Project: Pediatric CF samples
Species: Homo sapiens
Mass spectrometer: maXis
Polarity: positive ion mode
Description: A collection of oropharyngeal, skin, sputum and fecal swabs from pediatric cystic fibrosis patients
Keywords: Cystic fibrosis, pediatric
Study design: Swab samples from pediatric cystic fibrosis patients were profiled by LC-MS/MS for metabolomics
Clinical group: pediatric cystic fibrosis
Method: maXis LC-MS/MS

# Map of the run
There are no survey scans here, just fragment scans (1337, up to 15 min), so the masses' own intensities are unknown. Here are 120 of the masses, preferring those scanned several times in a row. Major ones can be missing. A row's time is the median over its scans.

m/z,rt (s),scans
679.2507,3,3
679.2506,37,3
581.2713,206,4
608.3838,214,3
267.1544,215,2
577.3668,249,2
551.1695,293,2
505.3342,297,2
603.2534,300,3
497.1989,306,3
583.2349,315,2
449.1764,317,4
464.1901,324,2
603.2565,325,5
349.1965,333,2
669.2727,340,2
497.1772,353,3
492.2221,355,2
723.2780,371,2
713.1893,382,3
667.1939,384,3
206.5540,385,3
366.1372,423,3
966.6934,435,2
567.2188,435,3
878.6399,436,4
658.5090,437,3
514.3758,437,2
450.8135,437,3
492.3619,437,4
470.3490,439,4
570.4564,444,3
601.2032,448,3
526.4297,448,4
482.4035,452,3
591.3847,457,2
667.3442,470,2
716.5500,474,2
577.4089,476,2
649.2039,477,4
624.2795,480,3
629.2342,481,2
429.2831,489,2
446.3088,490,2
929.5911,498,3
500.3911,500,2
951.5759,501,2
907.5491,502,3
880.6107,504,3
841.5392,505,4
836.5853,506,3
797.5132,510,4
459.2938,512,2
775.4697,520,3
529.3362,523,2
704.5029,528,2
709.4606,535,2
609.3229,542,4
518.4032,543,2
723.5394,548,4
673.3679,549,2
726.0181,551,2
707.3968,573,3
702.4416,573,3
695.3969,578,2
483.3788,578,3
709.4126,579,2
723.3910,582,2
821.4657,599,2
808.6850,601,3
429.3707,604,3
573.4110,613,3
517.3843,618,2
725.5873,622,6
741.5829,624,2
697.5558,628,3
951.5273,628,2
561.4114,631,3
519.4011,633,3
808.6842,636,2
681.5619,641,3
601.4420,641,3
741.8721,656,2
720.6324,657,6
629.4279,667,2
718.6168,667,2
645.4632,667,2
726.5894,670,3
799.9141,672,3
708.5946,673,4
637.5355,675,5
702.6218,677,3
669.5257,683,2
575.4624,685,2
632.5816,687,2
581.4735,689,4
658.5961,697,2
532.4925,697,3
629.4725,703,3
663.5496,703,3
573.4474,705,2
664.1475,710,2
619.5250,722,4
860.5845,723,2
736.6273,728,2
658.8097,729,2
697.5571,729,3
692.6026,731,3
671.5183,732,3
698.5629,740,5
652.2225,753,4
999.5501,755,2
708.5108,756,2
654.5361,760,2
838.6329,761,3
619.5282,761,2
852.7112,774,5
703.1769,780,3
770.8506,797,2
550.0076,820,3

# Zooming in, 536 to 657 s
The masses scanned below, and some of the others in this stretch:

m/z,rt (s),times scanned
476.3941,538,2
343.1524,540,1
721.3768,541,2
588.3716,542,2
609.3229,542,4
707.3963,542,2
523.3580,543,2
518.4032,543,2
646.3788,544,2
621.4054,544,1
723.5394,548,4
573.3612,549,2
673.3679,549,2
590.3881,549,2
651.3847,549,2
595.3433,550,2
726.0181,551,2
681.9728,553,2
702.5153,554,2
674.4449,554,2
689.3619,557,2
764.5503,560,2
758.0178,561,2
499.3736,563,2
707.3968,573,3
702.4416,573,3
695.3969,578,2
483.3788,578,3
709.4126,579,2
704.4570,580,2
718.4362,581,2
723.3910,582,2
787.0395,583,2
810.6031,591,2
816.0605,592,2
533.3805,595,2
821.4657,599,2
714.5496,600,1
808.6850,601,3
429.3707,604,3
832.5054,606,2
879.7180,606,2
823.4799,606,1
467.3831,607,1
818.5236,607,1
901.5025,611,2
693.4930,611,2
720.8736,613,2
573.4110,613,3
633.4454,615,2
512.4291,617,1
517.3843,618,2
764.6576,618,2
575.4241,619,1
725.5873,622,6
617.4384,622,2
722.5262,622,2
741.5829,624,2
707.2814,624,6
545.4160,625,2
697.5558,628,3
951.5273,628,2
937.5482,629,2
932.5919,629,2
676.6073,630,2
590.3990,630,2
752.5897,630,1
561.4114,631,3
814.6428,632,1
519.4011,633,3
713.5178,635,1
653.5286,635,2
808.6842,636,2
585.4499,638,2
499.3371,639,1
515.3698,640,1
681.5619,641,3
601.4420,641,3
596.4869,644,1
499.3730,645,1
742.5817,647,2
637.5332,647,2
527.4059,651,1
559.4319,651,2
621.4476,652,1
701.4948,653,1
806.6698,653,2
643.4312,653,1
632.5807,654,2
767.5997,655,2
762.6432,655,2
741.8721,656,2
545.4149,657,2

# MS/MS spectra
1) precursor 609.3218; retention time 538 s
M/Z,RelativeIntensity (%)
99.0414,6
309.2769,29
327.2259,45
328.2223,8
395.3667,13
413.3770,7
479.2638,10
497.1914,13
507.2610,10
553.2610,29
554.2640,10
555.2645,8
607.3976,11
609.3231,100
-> Neutral losses: C4H8 to 553.2610. No formula scored well. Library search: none.

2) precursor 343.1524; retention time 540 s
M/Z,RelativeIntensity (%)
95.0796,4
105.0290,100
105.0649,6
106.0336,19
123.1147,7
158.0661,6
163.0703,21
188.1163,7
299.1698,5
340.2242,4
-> The ion is C20H23O5+. Some main peaks are unassigned, so the spectrum may be mixed.

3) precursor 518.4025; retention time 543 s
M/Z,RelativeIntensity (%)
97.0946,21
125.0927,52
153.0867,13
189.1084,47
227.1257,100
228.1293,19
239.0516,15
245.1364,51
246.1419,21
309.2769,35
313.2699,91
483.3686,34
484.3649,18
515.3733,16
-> The ion is C28H56NO7+. A better scan would help confirm this. Some main peaks are unassigned, so the spectrum may be mixed.

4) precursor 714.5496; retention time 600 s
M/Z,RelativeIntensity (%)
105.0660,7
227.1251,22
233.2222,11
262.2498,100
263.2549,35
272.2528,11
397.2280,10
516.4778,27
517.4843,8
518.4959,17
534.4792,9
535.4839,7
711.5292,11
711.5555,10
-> The ion is C40H76NO9+. Some main peaks are unassigned, so the spectrum may be mixed.

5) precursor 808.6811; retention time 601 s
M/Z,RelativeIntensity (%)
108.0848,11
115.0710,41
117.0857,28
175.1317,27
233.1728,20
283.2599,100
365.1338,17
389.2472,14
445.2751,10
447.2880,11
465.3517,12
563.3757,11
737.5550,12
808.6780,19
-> Best ion formula, uncertain: C45H94NO10+. A better scan would help confirm this. Some main peaks are unassigned, so the spectrum may be mixed.

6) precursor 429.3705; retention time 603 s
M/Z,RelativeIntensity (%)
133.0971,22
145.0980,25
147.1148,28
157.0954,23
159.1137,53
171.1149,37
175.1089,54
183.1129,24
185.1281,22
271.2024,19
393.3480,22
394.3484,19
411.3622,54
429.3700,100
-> The ion is C29H49O2+. Some main peaks are unassigned, so the spectrum may be mixed.

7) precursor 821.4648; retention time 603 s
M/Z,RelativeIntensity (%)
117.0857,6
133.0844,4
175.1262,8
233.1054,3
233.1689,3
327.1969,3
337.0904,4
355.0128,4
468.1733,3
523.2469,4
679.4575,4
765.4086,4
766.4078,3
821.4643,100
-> Best ion formula, uncertain: C42H70NaO14+. A better scan would help confirm this.

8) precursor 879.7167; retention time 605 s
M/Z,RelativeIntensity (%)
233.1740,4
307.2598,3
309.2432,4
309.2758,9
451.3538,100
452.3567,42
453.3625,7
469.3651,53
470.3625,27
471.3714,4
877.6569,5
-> Best ion formula, uncertain: C58H96NaO4+.
Peak assignments:
- 233.1740 C12H25O4+
- 309.2758 C18H38NaO2+

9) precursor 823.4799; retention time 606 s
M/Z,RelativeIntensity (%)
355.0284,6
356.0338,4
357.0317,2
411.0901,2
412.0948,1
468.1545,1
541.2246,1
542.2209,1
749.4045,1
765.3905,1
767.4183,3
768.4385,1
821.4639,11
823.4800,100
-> Best ion formula, uncertain: C42H72NaO14+. A better scan would help confirm this.
Peak assignments:
- 355.0284 C14H11O11+
- 356.0338 C12H13NaO11+•
- 749.4045 C38H62NaO13+
- 767.4183 C38H64NaO14+
- 823.4800 precursor

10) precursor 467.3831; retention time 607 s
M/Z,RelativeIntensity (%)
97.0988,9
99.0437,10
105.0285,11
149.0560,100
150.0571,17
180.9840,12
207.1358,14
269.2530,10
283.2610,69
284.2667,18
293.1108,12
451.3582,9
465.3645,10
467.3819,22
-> Best ion formula, uncertain: C30H52NaO2+. A better scan would help confirm this.
Peak assignments:
- 99.0437 C5H7O2+
- 149.0560 C7H10NaO2+
- 207.1358 C11H20NaO2+
- 283.2610 C18H35O2+
- 467.3819 precursor

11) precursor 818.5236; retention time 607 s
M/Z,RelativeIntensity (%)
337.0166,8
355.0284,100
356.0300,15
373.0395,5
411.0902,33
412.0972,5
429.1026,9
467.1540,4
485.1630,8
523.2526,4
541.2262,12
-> Best ion formula, uncertain: C42H76NO14+. Another ion of the same compound would help confirm this.
Peak assignments:
- 337.0166 C14H9O10+
- 355.0284 C14H11O11+
- 373.0395 C14H13O12+
- 411.0902 C18H19O11+
- 429.1026 C18H21O12+

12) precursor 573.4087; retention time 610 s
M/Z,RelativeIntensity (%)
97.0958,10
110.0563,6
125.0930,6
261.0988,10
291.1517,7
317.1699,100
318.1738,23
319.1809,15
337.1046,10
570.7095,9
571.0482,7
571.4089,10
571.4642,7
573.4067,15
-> Best ion formula, uncertain: C33H58NaO6+. A better scan would help confirm this.
Peak assignments:
- 125.0930 C6H14NaO+
- 317.1699 C17H26NaO4+
- 573.4067 precursor

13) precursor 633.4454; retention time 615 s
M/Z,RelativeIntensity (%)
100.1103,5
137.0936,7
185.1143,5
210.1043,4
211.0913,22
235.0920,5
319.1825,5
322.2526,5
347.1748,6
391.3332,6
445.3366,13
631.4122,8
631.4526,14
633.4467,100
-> Best ion formula, uncertain: C39H62NaO5+. Another ion of the same compound would help confirm this.

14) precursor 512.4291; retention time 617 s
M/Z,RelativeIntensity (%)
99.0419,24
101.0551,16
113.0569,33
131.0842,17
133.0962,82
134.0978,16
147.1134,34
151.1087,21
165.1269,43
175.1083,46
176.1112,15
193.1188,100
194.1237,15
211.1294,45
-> Best ion formula, uncertain: C30H58NO5+. A better scan would help confirm this. Some main peaks are unassigned, so the spectrum may be mixed.

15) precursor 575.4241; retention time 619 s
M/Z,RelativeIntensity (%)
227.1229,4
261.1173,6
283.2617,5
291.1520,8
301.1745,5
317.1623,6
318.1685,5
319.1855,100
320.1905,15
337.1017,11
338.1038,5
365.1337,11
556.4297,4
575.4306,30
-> Best ion formula, uncertain: C33H60NaO6+. A better scan would help confirm this.
Peak assignments:
- 283.2617 C18H35O2+
- 319.1855 C17H28NaO4+
- 575.4306 precursor

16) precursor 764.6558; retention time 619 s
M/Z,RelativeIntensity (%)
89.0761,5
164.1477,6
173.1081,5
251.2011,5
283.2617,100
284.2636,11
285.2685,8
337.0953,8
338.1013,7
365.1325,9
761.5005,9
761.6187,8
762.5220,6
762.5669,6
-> Best ion formula, uncertain: C43H90NO9+. A better scan would help confirm this.
Candidates for C43H86O9 [M+NH4]+, with the chance of each:
- 34% CCCCCCCCCCCCCCCC(=O)OCCOCCOCCOCCOCCOCCOCCOCCCCCCCCCCCCC
- 66% none of these
Peak assignments:
- 251.2011 C16H27O2+
- 283.2617 C18H35O2+

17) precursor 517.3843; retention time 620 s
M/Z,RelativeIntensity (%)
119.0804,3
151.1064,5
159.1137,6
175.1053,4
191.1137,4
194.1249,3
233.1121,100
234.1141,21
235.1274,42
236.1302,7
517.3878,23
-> Best ion formula, uncertain: C30H54NaO5+. Another ion of the same compound would help confirm this. Some main peaks are unassigned, so the spectrum may be mixed.

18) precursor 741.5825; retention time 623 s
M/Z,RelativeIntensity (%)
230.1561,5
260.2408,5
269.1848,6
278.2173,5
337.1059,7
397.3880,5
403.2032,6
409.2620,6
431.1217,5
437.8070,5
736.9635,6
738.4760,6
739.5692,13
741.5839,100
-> Best ion formula, uncertain: C40H83N2NaO6P+. Another ion of the same compound would help confirm this.

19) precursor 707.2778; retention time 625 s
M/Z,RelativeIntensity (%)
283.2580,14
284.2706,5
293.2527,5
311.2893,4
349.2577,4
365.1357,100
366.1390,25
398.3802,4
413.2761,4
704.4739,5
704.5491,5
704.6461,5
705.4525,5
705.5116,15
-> Best ion formula, uncertain: C40H44NaO10+. A better scan would help confirm this.

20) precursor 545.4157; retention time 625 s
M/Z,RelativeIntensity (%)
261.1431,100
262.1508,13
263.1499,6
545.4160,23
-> Best ion formula, uncertain: C32H58NaO5+. A better scan would help confirm this. Some main peaks are unassigned, so the spectrum may be mixed.

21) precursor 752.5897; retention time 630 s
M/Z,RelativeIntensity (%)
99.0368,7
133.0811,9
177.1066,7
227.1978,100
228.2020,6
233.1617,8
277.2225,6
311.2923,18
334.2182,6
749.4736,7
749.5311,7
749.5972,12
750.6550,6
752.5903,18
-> Best ion formula, uncertain: C40H82NO11+. A better scan would help confirm this. Some main peaks are unassigned, so the spectrum may be mixed.

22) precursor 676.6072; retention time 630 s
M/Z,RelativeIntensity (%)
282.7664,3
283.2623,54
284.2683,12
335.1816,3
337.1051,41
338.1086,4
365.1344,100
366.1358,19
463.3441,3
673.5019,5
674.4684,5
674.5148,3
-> Best ion formula, uncertain: C39H82NO7+.

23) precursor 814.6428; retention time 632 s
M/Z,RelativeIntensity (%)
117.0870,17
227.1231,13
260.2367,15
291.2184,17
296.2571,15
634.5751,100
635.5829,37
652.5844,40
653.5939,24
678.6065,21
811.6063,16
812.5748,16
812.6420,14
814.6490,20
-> A weak lead: HexCer 40:2;O4, C46H87NO10, [M+H]+. A better scan would help confirm this.
Peak assignments:
- 260.2367 C18H30N+
- 291.2184 C18H29NO2+•
- 296.2571 C18H34NO2+
- 634.5751 C40H76NO4+
- 652.5844 C40H78NO5+

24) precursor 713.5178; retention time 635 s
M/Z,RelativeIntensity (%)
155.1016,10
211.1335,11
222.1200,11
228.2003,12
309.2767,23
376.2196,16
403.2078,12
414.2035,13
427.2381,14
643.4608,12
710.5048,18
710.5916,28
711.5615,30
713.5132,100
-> Best ion formula, uncertain: C38H74NaO10+. Another ion of the same compound would help confirm this.

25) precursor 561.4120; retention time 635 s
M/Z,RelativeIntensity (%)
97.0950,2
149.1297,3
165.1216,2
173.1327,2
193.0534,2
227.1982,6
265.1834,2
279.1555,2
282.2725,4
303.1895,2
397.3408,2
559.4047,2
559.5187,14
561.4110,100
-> Best ion formula, uncertain: C34H57O6+. A better scan would help confirm this.

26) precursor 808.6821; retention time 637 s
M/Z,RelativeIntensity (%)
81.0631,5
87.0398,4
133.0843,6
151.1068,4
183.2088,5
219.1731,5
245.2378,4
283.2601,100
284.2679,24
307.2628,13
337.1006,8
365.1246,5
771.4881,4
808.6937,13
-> Best ion formula, uncertain: C45H94NO10+. A better scan would help confirm this. Some main peaks are unassigned, so the spectrum may be mixed.

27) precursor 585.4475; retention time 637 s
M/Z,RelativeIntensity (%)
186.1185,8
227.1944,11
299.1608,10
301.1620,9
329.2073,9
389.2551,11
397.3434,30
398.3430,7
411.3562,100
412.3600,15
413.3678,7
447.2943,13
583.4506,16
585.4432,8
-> Best ion formula, uncertain: C37H61O5+. A better scan would help confirm this. Some main peaks are unassigned, so the spectrum may be mixed.

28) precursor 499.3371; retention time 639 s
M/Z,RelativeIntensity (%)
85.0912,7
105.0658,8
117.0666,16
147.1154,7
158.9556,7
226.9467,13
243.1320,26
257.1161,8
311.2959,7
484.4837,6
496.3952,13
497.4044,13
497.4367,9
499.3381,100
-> Best ion formula, uncertain: C29H48NaO5+. Another ion of the same compound would help confirm this.

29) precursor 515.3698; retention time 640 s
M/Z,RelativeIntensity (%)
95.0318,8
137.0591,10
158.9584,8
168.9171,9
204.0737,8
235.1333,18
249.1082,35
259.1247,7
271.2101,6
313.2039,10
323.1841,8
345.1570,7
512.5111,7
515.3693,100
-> Best ion formula, uncertain: C30H52NaO5+. A better scan would help confirm this.
Candidates for C30H52O5 [M+Na]+, with the chance of each:
- 8% 2-[2-(2-phenylmethoxypropoxy)propoxy]propyl tetradecanoate, CCCCCCCCCCCCCC(=O)OCC(C)OCC(C)OCC(C)OCc1ccccc1
- 8% CCCCCCCCCCCCCC(=O)OC1CCC2(CO2)C(C2(C)OC2CC=C(C)C)C1OC (in silico)
- 84% none of these
Peak assignments:
- 137.0591 C8H9O2+
- 235.1333 C14H19O3+
- 249.1082 C12H18NaO4+
- 323.1841 C18H27O5+
- 515.3693 precursor

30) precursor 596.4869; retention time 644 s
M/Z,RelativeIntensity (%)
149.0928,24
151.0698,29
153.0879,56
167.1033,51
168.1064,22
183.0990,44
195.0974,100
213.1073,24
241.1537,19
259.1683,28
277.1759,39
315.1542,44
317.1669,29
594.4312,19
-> The ion is C35H66NO6+. A better scan would help confirm this. Some main peaks are unassigned, so the spectrum may be mixed.

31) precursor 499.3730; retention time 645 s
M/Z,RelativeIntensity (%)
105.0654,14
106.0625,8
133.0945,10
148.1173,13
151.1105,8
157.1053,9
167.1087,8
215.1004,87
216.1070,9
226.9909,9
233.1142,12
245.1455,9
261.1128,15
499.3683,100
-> Low-mass fragments fit 105.0654 C3H9N2O2+. No formula scored well. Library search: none.

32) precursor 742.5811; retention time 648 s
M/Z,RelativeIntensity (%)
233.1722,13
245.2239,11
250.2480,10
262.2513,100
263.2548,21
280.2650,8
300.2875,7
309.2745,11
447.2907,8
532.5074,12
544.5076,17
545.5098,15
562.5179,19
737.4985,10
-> Ion C42H80NO9+, likely [M+H]+ of C42H79NO9; structure open.
Peak assignments:
- 262.2513 C18H32N+
- 300.2875 C18H38NO2+
- 532.5074 C35H66NO2+
- 544.5076 C36H66NO2+
- 545.5098 C33H69O5+
- 562.5179 C36H68NO3+

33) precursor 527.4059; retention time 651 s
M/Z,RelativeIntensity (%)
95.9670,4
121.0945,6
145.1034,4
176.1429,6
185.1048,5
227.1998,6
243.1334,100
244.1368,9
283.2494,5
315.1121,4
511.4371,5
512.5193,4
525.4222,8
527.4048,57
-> Best ion formula, uncertain: C32H56NaO4+. Another ion of the same compound would help confirm this.

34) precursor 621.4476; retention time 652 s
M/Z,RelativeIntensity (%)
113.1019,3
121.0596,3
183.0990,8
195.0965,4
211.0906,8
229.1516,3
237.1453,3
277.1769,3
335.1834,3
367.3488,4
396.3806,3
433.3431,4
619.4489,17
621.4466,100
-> Best ion formula, uncertain: C38H62NaO5+. Another ion of the same compound would help confirm this.

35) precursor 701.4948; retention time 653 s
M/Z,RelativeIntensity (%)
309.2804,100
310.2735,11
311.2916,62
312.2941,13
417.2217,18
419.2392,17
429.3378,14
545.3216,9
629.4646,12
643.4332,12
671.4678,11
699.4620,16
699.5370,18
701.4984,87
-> Best ion formula, uncertain: C42H69O8+. A better scan would help confirm this.

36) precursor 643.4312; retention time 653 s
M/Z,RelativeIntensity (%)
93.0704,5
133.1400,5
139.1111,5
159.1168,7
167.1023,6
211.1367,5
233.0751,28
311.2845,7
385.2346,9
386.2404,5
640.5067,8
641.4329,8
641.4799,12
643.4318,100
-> Low-mass fragments fit 159.1168 C12H15+, 93.0704 C7H9+. No formula scored well. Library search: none.

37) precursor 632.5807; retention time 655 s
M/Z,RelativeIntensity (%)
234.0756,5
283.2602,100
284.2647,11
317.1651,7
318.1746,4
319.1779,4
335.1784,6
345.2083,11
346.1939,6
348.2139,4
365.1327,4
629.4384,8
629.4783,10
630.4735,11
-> Ion C37H78NO6+, likely [M+NH4]+ of C37H74O6; structure open. Some main peaks are unassigned, so the spectrum may be mixed.

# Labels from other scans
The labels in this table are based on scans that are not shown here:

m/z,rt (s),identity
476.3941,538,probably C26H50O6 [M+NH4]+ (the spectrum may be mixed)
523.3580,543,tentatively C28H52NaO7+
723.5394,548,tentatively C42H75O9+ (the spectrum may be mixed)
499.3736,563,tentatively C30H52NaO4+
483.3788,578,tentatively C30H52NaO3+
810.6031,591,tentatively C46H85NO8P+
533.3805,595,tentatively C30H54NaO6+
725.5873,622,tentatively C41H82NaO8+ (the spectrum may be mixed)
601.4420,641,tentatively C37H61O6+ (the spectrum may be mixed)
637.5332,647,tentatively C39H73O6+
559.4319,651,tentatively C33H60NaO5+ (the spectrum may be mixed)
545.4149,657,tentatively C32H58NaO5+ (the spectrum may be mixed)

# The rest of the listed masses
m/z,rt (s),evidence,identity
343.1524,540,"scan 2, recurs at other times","probably C20H23O5+ (the spectrum may be mixed) (perhaps background, or a peak's tail)"
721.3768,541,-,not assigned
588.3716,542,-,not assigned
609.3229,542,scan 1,not assigned
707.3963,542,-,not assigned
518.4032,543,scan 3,probably C28H56NO7+ (the spectrum may be mixed)
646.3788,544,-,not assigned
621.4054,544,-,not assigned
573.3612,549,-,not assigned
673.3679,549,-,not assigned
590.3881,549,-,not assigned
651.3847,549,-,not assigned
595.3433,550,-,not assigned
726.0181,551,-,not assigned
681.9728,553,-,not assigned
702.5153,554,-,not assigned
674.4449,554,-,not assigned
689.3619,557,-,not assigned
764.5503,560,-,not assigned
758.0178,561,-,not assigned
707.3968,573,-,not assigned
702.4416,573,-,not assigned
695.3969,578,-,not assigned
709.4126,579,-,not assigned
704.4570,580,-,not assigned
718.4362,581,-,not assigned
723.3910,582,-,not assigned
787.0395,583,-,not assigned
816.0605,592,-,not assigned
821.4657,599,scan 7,tentatively C42H70NaO14+
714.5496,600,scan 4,probably C40H76NO9+ (the spectrum may be mixed)
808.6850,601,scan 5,tentatively C45H94NO10+ (the spectrum may be mixed)
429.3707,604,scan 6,probably C29H49O2+ (the spectrum may be mixed)
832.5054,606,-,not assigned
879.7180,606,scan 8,tentatively C58H96NaO4+
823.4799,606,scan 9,tentatively C42H72NaO14+
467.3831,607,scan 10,tentatively C30H52NaO2+
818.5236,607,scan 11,tentatively C42H76NO14+
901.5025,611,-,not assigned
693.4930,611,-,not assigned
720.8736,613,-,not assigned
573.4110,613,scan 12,tentatively C33H58NaO6+
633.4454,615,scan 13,tentatively C39H62NaO5+
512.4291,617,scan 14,tentatively C30H58NO5+ (the spectrum may be mixed)
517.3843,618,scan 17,tentatively C30H54NaO5+ (the spectrum may be mixed)
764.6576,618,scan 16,tentatively C43H90NO9+
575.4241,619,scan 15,tentatively C33H60NaO6+
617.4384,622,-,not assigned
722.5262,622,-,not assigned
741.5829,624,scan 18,tentatively C40H83N2NaO6P+
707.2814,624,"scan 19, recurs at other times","tentatively C40H44NaO10+ (perhaps background, or a peak's tail)"
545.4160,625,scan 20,tentatively C32H58NaO5+ (the spectrum may be mixed)
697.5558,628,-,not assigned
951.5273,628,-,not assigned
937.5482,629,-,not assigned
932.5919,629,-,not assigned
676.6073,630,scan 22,tentatively C39H82NO7+
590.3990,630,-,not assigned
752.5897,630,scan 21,tentatively C40H82NO11+ (the spectrum may be mixed)
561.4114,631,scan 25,tentatively C34H57O6+
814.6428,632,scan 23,"tentatively HexCer 40:2;O4, C46H87NO10 [M+H]+"
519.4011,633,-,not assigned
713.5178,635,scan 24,tentatively C38H74NaO10+
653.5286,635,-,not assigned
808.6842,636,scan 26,tentatively C45H94NO10+ (the spectrum may be mixed)
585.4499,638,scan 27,tentatively C37H61O5+ (the spectrum may be mixed)
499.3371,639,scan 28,tentatively C29H48NaO5+
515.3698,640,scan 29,tentatively C30H52NaO5+
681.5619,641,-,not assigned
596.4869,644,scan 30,probably C35H66NO6+ (the spectrum may be mixed)
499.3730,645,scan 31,not assigned
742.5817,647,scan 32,probably C42H79NO9 [M+H]+
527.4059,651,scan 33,tentatively C32H56NaO4+
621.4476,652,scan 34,tentatively C38H62NaO5+
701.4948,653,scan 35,tentatively C42H69O8+
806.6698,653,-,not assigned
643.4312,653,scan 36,not assigned
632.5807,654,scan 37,probably C37H74O6 [M+NH4]+ (the spectrum may be mixed)
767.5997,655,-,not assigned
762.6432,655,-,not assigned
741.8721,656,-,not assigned